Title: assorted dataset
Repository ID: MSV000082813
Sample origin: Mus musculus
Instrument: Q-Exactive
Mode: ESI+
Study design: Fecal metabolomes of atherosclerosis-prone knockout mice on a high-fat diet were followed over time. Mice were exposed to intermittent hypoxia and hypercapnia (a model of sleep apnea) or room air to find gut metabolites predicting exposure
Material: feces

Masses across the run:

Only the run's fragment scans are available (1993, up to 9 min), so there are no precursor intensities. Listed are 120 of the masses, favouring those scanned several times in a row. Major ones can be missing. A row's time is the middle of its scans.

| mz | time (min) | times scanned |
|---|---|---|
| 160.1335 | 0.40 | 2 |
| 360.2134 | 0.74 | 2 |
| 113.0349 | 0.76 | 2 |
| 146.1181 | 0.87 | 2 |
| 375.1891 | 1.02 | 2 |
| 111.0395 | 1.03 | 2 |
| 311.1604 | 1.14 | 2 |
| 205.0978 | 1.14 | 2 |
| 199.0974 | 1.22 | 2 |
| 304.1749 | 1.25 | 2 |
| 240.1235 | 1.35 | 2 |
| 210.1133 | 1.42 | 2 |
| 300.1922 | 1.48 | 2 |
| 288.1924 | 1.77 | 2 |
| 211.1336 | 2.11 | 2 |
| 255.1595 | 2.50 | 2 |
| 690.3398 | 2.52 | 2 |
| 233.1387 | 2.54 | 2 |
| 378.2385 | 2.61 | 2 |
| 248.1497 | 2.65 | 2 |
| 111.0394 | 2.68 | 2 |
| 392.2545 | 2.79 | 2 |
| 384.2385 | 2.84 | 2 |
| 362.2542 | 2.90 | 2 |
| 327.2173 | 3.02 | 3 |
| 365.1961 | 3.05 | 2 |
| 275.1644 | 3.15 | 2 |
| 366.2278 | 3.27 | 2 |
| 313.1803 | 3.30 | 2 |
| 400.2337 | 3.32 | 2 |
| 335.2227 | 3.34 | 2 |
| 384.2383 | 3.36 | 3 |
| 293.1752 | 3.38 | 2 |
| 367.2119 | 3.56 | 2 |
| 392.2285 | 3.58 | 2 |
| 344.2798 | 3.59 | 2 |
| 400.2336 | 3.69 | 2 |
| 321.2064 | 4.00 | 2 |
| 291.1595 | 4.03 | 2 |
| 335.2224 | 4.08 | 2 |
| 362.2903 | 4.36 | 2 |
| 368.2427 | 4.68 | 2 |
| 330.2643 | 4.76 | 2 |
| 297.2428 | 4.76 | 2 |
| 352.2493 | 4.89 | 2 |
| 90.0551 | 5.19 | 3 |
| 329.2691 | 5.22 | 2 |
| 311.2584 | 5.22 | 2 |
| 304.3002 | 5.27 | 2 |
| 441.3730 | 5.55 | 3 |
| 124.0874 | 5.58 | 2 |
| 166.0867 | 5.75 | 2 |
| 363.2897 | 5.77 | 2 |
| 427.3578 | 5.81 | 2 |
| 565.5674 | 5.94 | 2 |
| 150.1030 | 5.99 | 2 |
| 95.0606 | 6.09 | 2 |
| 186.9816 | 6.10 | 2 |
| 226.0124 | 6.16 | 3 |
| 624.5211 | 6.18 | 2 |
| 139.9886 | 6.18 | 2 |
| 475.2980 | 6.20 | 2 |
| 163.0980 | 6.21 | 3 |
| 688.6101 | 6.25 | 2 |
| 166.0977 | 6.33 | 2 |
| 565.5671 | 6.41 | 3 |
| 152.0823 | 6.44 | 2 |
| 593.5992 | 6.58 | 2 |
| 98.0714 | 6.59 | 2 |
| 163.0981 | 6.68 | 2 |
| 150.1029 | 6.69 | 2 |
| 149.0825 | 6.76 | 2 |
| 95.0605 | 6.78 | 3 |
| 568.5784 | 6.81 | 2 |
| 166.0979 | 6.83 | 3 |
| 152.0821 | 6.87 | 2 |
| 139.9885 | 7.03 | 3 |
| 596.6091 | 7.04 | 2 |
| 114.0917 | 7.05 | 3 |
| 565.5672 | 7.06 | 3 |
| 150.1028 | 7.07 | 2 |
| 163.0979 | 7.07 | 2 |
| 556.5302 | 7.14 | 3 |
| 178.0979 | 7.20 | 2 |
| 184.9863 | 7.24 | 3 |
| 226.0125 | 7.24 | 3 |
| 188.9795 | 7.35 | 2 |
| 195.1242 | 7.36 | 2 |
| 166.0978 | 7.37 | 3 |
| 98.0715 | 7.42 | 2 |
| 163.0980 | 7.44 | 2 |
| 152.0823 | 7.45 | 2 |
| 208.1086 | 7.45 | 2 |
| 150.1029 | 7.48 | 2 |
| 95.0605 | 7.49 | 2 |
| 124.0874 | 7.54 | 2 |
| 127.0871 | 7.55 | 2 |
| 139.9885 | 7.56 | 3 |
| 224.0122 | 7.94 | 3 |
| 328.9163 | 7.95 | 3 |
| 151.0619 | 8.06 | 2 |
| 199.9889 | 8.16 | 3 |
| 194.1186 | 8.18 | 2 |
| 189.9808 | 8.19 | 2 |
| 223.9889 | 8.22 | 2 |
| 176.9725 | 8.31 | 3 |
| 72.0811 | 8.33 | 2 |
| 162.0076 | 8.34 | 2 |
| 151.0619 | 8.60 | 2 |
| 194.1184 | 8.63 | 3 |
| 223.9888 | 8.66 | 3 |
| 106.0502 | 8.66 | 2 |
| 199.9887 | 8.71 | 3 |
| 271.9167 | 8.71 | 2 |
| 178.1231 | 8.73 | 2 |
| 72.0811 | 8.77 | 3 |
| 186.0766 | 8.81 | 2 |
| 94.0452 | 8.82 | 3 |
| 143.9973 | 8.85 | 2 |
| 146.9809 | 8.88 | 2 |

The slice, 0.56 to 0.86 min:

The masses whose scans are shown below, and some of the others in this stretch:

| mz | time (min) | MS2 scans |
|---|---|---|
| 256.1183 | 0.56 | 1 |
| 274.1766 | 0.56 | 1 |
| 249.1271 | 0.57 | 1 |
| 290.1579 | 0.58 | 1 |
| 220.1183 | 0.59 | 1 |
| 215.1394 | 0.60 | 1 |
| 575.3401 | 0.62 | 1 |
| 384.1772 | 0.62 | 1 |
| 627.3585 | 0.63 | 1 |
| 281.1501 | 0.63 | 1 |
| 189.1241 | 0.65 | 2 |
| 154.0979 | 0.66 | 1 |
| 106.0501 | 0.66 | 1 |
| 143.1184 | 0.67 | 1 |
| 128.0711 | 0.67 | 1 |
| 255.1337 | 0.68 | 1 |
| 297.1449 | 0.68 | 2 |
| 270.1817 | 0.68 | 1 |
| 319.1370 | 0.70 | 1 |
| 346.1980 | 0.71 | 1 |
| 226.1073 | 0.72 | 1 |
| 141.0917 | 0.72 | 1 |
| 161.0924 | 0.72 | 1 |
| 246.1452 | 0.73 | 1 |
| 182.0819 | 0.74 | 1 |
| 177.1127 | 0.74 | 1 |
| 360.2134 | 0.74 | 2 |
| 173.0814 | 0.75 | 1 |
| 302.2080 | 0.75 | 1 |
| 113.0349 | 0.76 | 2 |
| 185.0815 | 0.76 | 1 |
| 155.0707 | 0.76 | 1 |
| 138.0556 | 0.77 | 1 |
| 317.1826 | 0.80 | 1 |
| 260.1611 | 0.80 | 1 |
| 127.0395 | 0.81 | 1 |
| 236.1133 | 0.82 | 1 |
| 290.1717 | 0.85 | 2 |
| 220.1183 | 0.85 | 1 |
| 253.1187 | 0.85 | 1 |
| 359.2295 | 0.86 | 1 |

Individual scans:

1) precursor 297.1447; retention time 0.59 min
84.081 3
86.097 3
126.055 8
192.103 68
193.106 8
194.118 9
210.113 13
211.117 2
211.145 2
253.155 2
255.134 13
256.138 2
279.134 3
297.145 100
Likely formula C14H20N2O5 ([M+H]+, ion C14H21N2O5+). Confidence 0.86.
Peak assignments:
  84.081 = C5H10N+
  86.097 = C5H12N+
  126.055 = C6H8NO2+
  192.103 = C11H14NO2+
  194.118 = C11H16NO2+
  210.113 = C11H16NO3+ (C3H5NO2 lost)
  255.134 = C12H19N2O4+ (C2H2O lost)
  279.134 = C14H19N2O4+ (H2O lost)
  297.145 = C14H21N2O5+ (precursor)
Ranked candidates for C14H20N2O5 [M+H]+:
  CC(=O)NC(CCCCn1cc(O)c(=O)cc1C)C(=O)O (in silico): 0.10
  CC(=O)NC(CCCCn1ccc(=O)c(O)c1C)C(=O)O (in silico): 0.05
  CC(=O)NC(CCCCNCC(=O)c1ccco1)C(=O)O (in silico): 0.03
  something else: 0.82

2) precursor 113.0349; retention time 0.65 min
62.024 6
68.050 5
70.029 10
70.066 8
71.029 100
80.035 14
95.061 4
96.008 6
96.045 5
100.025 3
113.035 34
Likely formula C4H4N2O2 ([M+H]+, ion C4H5N2O2+). Much of the strong signal is not assigned to this ion.

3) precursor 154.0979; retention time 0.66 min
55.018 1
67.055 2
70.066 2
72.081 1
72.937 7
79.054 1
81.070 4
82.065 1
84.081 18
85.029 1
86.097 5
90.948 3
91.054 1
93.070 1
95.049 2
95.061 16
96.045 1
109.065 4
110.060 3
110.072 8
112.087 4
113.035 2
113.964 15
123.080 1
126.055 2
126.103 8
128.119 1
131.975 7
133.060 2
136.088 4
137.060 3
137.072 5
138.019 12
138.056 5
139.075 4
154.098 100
Likely formula C7H11N3O ([M+H]+, ion C7H12N3O+). Confidence 0.73.
Peak assignments:
  55.018 = C3H3O+ (C4H9N3 lost)
  67.055 = C5H7+ (C2H5N3O lost)
  70.066 = C4H8N+ (C3H4N2O lost)
  72.081 = C4H10N+ (C3H2N2O lost)
  79.054 = C6H7+ (CH5N3O lost)
  81.070 = C6H9+ (CH3N3O lost)
  82.065 = C5H8N+ (C2H4N2O lost)
  84.081 = C5H10N+ (C2H2N2O lost)
  86.097 = C5H12N+ (C2N2O lost)
  95.049 = C6H7O+ (CH5N3 lost)
  95.061 = C5H7N2+ (C2H5NO lost)
  96.045 = C5H6NO+ (C2H6N2 lost)
  110.060 = C6H8NO+ (CH4N2 lost)
  110.072 = C5H8N3+ (C2H4O lost)
  112.087 = C5H10N3+ (C2H2O lost)
  126.103 = C6H12N3+ (CO lost)
  136.088 = C7H10N3+ (H2O lost)
  137.072 = C7H9N2O+ (NH3 lost)
  139.075 = C6H9N3O+•
  154.098 = C7H12N3O+ (precursor)
Ranked candidates for C7H11N3O [M+H]+:
  N-Acetylhistamine, CC(=O)NCCc1c[nH]cn1: 0.45
  something else: 0.55

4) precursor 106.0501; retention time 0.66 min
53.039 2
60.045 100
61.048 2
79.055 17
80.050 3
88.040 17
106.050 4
Likely SERINE, NC(CO)C(=O)O (C3H7NO3, [M+H]+). Confidence 0.84. Likely class: Carboxylic acids and derivatives.
Peak assignments:
  60.045 = C2H6NO+ (CH2O2 lost)
  88.040 = C3H6NO2+ (H2O lost)
  106.050 = C3H8NO3+ (precursor)
Ranked candidates for C3H7NO3 [M+H]+:
  SERINE, NC(CO)C(=O)O: 0.84
  something else: 0.16

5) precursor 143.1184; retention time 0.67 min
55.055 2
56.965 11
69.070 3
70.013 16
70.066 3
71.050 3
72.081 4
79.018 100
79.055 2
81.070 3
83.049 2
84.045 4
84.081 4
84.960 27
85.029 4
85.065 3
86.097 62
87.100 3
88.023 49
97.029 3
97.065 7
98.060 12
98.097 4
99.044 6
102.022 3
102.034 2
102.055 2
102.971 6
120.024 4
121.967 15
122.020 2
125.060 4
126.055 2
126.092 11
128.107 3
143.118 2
Tentative composition C7H15N2O+. May be an in-source fragment. Much of the strong signal is not assigned to this ion.

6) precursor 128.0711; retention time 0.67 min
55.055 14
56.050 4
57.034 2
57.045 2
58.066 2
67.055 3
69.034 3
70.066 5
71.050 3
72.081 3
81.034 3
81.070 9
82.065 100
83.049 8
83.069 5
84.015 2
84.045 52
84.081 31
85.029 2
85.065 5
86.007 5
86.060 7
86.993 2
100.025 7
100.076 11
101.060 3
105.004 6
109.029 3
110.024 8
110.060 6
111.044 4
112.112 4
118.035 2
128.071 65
Likely formula C6H9NO2 ([M+H]+, ion C6H10NO2+). Confidence 0.77.
Peak assignments:
  55.055 = C4H7+ (C2H3NO2 lost)
  70.066 = C4H8N+ (C2H2O2 lost)
  82.065 = C5H8N+ (CH2O2 lost)
  83.049 = C5H7O+ (CH3NO lost)
  84.045 = C4H6NO+ (C2H4O lost)
  84.081 = C5H10N+ (CO2 lost)
  85.065 = C5H9O+ (HNCO lost)
  86.060 = C4H8NO+ (C2H2O lost)
  100.076 = C5H10NO+ (CO lost)
  110.060 = C6H8NO+ (H2O lost)
  128.071 = C6H10NO2+ (precursor)
Ranked candidates for C6H11NO3 [M+H-H2O]+:
  Allysine, NC(CCCC=O)C(=O)O: 0.10
  5-oxo-norleucine, CC(=O)CCC(N)C(=O)O: 0.05
  something else: 0.85

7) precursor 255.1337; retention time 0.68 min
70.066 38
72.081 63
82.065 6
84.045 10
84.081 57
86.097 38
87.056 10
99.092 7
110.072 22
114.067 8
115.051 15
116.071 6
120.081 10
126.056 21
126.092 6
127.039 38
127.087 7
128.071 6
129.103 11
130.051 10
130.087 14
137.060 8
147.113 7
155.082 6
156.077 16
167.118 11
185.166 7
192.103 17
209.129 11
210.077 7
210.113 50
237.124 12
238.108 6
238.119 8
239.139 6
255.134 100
Tentative composition C12H19N2O4+. This scan alone may not settle the call. Confidence 0.76.
Peak assignments:
  70.066 = C4H8N+
  72.081 = C4H10N+
  82.065 = C5H8N+
  84.045 = C4H6NO+
  84.081 = C5H10N+
  86.097 = C5H12N+
  87.056 = C3H7N2O+
  99.092 = C5H11N2+
  115.051 = C4H7N2O2+
  116.071 = C5H10NO2+
  120.081 = C8H10N+
  126.056 = C6H8NO2+
  126.092 = C7H12NO+
  127.039 = C6H7O3+
  127.087 = C6H11N2O+
  128.071 = C6H10NO2+
  129.103 = C6H13N2O+
  130.051 = C5H8NO3+
  130.087 = C6H12NO2+
  137.060 = C8H9O2+
  147.113 = C6H15N2O2+
  155.082 = C7H11N2O2+
  167.118 = C9H15N2O+ (C3H4O3 lost)
  192.103 = C11H14NO2+ (CH5NO2 lost)
  209.129 = C11H17N2O2+ (CH2O2 lost)
  210.077 = C10H12NO4+ (C2H7N lost)
  210.113 = C11H16NO3+ (CH3NO lost)
  237.124 = C12H17N2O3+ (H2O lost)
  238.108 = C12H16NO4+ (NH3 lost)
  255.134 = C12H19N2O4+ (precursor)

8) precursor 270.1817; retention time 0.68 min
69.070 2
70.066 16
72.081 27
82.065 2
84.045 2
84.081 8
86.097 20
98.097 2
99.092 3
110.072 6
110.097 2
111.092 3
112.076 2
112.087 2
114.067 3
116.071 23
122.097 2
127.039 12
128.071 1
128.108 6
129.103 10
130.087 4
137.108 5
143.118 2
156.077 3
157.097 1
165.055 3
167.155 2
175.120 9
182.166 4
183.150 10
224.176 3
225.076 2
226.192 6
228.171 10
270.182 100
Composition C13H24N3O3+; not identified further. This ion alone may not settle the call. Confidence 0.93.
Peak assignments:
  69.070 = C5H9+
  70.066 = C4H8N+
  72.081 = C4H10N+
  82.065 = C5H8N+
  84.045 = C4H6NO+
  84.081 = C5H10N+
  86.097 = C5H12N+
  98.097 = C6H12N+
  99.092 = C5H11N2+
  110.072 = C5H8N3+
  110.097 = C7H12N+
  111.092 = C6H11N2+
  112.087 = C5H10N3+
  114.067 = C4H8N3O+
  116.071 = C5H10NO2+
  122.097 = C8H12N+
  127.039 = C6H7O3+
  128.071 = C6H10NO2+
  128.108 = C7H14NO+
  129.103 = C6H13N2O+
  130.087 = C6H12NO2+
  137.108 = C8H13N2+
  143.118 = C7H15N2O+
  156.077 = C6H10N3O2+
  157.097 = C7H13N2O2+
  167.155 = C10H19N2+
  182.166 = C10H20N3+ (C3H4O3 lost)
  183.150 = C10H19N2O+ (C3H5NO2 lost)
  224.176 = C12H22N3O+ (CH2O2 lost)
  226.192 = C12H24N3O+ (CO2 lost)
  228.171 = C11H22N3O2+ (C2H2O lost)
  270.182 = C13H24N3O3+ (precursor)

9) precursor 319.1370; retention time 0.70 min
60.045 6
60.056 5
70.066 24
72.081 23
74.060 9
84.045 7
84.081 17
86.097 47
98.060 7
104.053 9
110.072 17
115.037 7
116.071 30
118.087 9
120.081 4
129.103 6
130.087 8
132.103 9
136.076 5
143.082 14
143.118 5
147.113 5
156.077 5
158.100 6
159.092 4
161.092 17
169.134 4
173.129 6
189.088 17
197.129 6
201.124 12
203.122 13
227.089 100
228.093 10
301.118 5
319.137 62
Small ions: 173.129 C8H17N2O2+, 161.092 C6H13N2O3+, 156.077 C6H10N3O2+, 143.082 C6H11N2O2+, 136.076 C8H10NO+, 132.103 C6H14NO2+, 130.087 C6H12NO2+, 129.103 C6H13N2O+, 118.087 C5H12NO2+, 116.071 C5H10NO2+, 110.072 C5H8N3+, 98.060 C5H8NO+, 86.097 C5H12N+, 84.081 C5H10N+, 84.045 C4H6NO+, 74.060 C3H8NO+, 72.081 C4H10N+, 70.066 C4H8N+, 60.045 C2H6NO+. No formula scored well. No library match.

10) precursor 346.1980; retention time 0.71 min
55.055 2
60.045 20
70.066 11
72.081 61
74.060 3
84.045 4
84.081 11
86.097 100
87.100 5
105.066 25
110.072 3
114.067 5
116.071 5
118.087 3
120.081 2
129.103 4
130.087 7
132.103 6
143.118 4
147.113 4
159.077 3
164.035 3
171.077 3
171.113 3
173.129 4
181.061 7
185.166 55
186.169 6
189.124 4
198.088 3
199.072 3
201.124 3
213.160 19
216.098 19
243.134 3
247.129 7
Likely formula C15H27N3O6 ([M+H]+, ion C15H28N3O6+). Confidence 0.99.
Peak assignments:
  60.045 = C2H6NO+
  70.066 = C4H8N+
  72.081 = C4H10N+
  84.045 = C4H6NO+
  84.081 = C5H10N+
  86.097 = C5H12N+
  105.066 = C3H9N2O2+
  114.067 = C4H8N3O+
  116.071 = C5H10NO2+
  129.103 = C6H13N2O+
  130.087 = C6H12NO2+
  132.103 = C6H14NO2+
  143.118 = C7H15N2O+
  181.061 = C8H9N2O3+
  185.166 = C10H21N2O+
  213.160 = C11H21N2O2+
  216.098 = C8H14N3O4+
  247.129 = C10H19N2O5+ (C5H9NO lost)
Ranked candidates for C15H27N3O6 [M+H]+:
  Val-Leu-Asp, CC(C)CC(NC(=O)C(N)C(C)C)C(=O)NC(CC(=O)O)C(=O)O: 0.11
  Val-Ile-Asp, CCC(C)C(NC(=O)C(N)C(C)C)C(=O)NC(CC(=O)O)C(=O)O: 0.05
  Leu-Val-Asp, CC(C)CC(N)C(=O)NC(C(=O)NC(CC(=O)O)C(=O)O)C(C)C: 0.03
  something else: 0.81

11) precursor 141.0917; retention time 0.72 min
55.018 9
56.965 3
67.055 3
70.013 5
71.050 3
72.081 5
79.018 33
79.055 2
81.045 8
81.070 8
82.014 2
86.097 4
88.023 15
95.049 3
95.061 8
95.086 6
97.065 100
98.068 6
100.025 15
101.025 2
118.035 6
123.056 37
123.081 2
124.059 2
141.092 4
Likely formula C8H12O2 ([M+H]+, ion C8H13O2+). Confidence 0.93.
Peak assignments:
  55.018 = C3H3O+ (C5H10O lost)
  79.018 = C5H3O+
  81.070 = C6H9+ (C2H4O2 lost)
  95.086 = C7H11+ (CH2O2 lost)
  97.065 = C6H9O+ (C2H4O lost)
  141.092 = C8H13O2+ (precursor)

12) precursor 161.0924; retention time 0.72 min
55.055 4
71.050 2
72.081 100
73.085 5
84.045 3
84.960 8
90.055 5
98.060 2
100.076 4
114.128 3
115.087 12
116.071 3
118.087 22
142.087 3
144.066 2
Composition C6H13N2O3+; not identified further. Confidence 1.00.
Peak assignments:
  72.081 = C4H10N+ (C2H3NO3 lost)
  90.055 = C3H8NO2+ (C3H5NO lost)
  115.087 = C5H11N2O+ (CH2O2 lost)
  118.087 = C5H12NO2+ (HNCO lost)

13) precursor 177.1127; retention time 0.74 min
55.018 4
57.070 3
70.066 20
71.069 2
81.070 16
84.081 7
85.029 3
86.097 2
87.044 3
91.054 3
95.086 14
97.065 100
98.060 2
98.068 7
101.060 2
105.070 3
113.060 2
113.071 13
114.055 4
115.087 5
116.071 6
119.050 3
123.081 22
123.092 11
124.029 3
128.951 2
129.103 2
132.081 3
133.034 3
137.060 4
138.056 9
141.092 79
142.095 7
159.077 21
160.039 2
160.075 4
Neutral losses: 2 H2O to 141.092, 3 H2O to 123.081. Small ions: 123.092 C7H11N2+, 116.071 C5H10NO2+, 115.087 C5H11N2O+, 84.081 C5H10N+, 70.066 C4H8N+. No formula scored well. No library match.

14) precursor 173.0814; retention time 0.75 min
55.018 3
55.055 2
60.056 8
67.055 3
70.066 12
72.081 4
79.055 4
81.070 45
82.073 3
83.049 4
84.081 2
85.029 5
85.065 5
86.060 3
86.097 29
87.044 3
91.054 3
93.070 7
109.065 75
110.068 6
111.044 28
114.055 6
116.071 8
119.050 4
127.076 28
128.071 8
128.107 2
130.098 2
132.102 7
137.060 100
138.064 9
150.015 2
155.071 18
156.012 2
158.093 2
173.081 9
C8H13O4+ fits the precursor's mass; [M+H]+ of C8H12O4. Structure not assigned.
Peak assignments:
  81.070 = C6H9+ (C2H4O4 lost)
  83.049 = C5H7O+ (C3H6O3 lost)
  85.029 = C4H5O2+ (C4H8O2 lost)
  85.065 = C5H9O+ (C3H4O3 lost)
  93.070 = C7H9+ (CH4O4 lost)
  109.065 = C7H9O+ (CH2O2 + H2O lost)
  111.044 = C6H7O2+ (C2H6O2 lost)
  127.076 = C7H11O2+ (CH2O2 lost)
  137.060 = C8H9O2+ (2 H2O lost)
  155.071 = C8H11O3+ (H2O lost)
  173.081 = C8H13O4+ (precursor)

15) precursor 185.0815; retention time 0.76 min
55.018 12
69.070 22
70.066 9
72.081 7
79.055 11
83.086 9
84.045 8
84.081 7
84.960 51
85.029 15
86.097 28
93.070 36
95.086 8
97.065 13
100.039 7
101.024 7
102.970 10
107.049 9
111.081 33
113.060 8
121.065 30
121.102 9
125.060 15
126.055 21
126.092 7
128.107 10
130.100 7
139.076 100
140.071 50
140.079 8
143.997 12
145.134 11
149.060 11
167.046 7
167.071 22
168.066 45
Neutral losses: H2O to 167.071, CH2O2 to 139.076, CH2O2 + H2O to 121.065, C2H2O3 to 111.081. Small ions: 140.071 C7H10NO2+, 139.076 C8H11O2+, 126.055 C6H8NO2+, 125.060 C7H9O2+, 121.065 C8H9O+, 113.060 C6H9O2+, 111.081 C7H11O+, 107.049 C7H7O+, 101.024 C4H5O3+, 97.065 C6H9O+, 95.086 C7H11+, 93.070 C7H9+, 85.029 C4H5O2+, 83.086 C6H11+, 79.055 C6H7+, 69.070 C5H9+, 55.018 C3H3O+. No formula scored well. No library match.

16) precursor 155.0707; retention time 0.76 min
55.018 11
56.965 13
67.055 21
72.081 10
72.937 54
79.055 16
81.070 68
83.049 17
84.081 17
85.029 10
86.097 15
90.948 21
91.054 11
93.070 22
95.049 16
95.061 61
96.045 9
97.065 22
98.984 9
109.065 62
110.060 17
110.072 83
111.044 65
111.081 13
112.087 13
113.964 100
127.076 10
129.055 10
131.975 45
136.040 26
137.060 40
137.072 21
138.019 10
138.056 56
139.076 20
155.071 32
Elutes with scan 14, and the two masses fit one molecule, C8H12O4, as [M+H]+ there and [M+H-H2O]+ here. From this scan alone: Neutral losses: H2O to 137.060, CH2O2 to 109.065, C2H4O2 to 95.049, C2H2O3 to 81.070. Small ions: 139.076 C8H11O2+, 137.060 C8H9O2+, 129.055 C6H9O3+, 127.076 C7H11O2+, 111.081 C7H11O+, 111.044 C6H7O2+, 110.072 C5H8N3+, 110.060 C6H8NO+, 109.065 C7H9O+, 97.065 C6H9O+, 96.045 C5H6NO+, 95.061 C5H7N2+, 95.049 C6H7O+, 93.070 C7H9+, 91.054 C7H7+, 85.029 C4H5O2+, 83.049 C5H7O+, 81.070 C6H9+, 79.055 C6H7+, 67.055 C5H7+, 55.018 C3H3O+. No formula scored well. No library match.

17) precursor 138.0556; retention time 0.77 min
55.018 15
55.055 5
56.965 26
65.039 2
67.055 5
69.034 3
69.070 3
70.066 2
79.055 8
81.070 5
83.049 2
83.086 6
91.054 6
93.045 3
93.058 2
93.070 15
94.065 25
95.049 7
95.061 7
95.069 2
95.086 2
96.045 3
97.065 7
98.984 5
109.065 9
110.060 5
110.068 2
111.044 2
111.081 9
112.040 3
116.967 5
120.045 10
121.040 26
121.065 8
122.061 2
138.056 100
Composition C7H8NO2+; not identified further. This scan alone may not settle the call.

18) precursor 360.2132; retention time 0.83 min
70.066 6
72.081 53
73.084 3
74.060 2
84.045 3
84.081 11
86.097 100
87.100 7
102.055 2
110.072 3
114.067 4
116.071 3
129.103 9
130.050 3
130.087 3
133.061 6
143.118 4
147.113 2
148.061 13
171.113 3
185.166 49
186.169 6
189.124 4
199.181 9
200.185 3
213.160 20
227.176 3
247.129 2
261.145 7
Tentatively Leu-Val-Glu, CC(C)CC(N)C(=O)NC(C(=O)NC(CCC(=O)O)C(=O)O)C(C)C or a related isomer (C16H29N3O6, [M+H]+). Confidence 0.51. Likely class: Polypeptides.
Peak assignments:
  70.066 = C4H8N+
  72.081 = C4H10N+
  84.081 = C5H10N+
  86.097 = C5H12N+
  114.067 = C4H8N3O+
  129.103 = C6H13N2O+
  133.061 = C4H9N2O3+
  143.118 = C7H15N2O+
  148.061 = C5H10NO4+
  185.166 = C10H21N2O+
  199.181 = C11H23N2O+
  213.160 = C11H21N2O2+
  261.145 = C11H21N2O5+ (C5H9NO lost)
Ranked candidates for C16H29N3O6 [M+H]+:
  Leu-Val-Glu, CC(C)CC(N)C(=O)NC(C(=O)NC(CCC(=O)O)C(=O)O)C(C)C: 0.08
  Val-Leu-Glu, CC(C)CC(NC(=O)C(N)C(C)C)C(=O)NC(CCC(=O)O)C(=O)O: 0.06
  something else: 0.86

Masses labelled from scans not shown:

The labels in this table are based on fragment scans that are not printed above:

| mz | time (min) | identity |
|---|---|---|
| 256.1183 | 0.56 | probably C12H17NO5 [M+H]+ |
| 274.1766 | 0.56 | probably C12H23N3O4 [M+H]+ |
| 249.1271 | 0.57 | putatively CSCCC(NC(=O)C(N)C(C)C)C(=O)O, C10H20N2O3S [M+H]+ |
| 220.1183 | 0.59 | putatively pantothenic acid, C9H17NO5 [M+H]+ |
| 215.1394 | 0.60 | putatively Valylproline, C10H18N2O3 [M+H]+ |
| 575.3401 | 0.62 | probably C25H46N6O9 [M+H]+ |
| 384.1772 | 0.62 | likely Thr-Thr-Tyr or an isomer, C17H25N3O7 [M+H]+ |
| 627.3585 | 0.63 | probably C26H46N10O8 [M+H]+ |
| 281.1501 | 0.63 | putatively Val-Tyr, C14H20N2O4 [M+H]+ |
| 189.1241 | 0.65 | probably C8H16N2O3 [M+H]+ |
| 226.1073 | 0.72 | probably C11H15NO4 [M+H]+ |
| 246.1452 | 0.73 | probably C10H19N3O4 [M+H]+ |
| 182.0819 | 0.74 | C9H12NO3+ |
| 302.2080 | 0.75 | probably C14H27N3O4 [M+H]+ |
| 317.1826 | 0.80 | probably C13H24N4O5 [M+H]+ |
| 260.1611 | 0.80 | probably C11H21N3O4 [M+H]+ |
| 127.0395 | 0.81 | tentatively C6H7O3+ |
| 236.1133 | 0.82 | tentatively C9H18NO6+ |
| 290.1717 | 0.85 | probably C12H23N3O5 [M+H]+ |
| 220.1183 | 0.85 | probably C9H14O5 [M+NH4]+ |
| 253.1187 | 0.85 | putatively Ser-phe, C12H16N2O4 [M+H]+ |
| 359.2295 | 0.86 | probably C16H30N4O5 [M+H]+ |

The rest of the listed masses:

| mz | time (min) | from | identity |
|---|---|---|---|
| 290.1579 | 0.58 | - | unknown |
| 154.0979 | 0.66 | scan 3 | probably C7H11N3O [M+H]+ |
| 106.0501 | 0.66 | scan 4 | likely SERINE, C3H7NO3 [M+H]+ |
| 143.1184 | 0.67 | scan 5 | tentatively C7H15N2O+ (the spectrum may be mixed) |
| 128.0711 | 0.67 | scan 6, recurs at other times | probably C6H9NO2 [M+H]+ (perhaps background, or a peak's tail) |
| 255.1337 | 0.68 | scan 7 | tentatively C12H19N2O4+ |
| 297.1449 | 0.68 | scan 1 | probably C14H20N2O5 [M+H]+ |
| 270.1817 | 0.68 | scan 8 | probably C13H24N3O3+ |
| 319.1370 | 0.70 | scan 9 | unknown |
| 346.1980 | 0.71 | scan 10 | probably C15H27N3O6 [M+H]+ |
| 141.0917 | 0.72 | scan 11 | probably C8H12O2 [M+H]+ |
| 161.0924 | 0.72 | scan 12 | C6H13N2O3+ |
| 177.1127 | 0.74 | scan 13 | unknown |
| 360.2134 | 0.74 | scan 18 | tentatively Leu-Val-Glu or an isomer, C16H29N3O6 [M+H]+ |
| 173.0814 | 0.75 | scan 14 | probably C8H12O4 [M+H]+ |
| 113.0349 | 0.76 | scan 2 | probably C4H4N2O2 [M+H]+ (the spectrum may be mixed) |
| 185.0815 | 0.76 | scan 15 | unknown |
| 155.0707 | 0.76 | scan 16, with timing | probably [M+H-H2O]+ of the molecule that gives 173.0814 (C8H12O4) |
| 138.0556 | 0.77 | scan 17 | probably C7H8NO2+ |

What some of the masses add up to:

- At 0.75 min, 2 masses probably come from one molecule, C8H12O4: 173.0814 [M+H]+ and 155.0707 [M+H-H2O]+.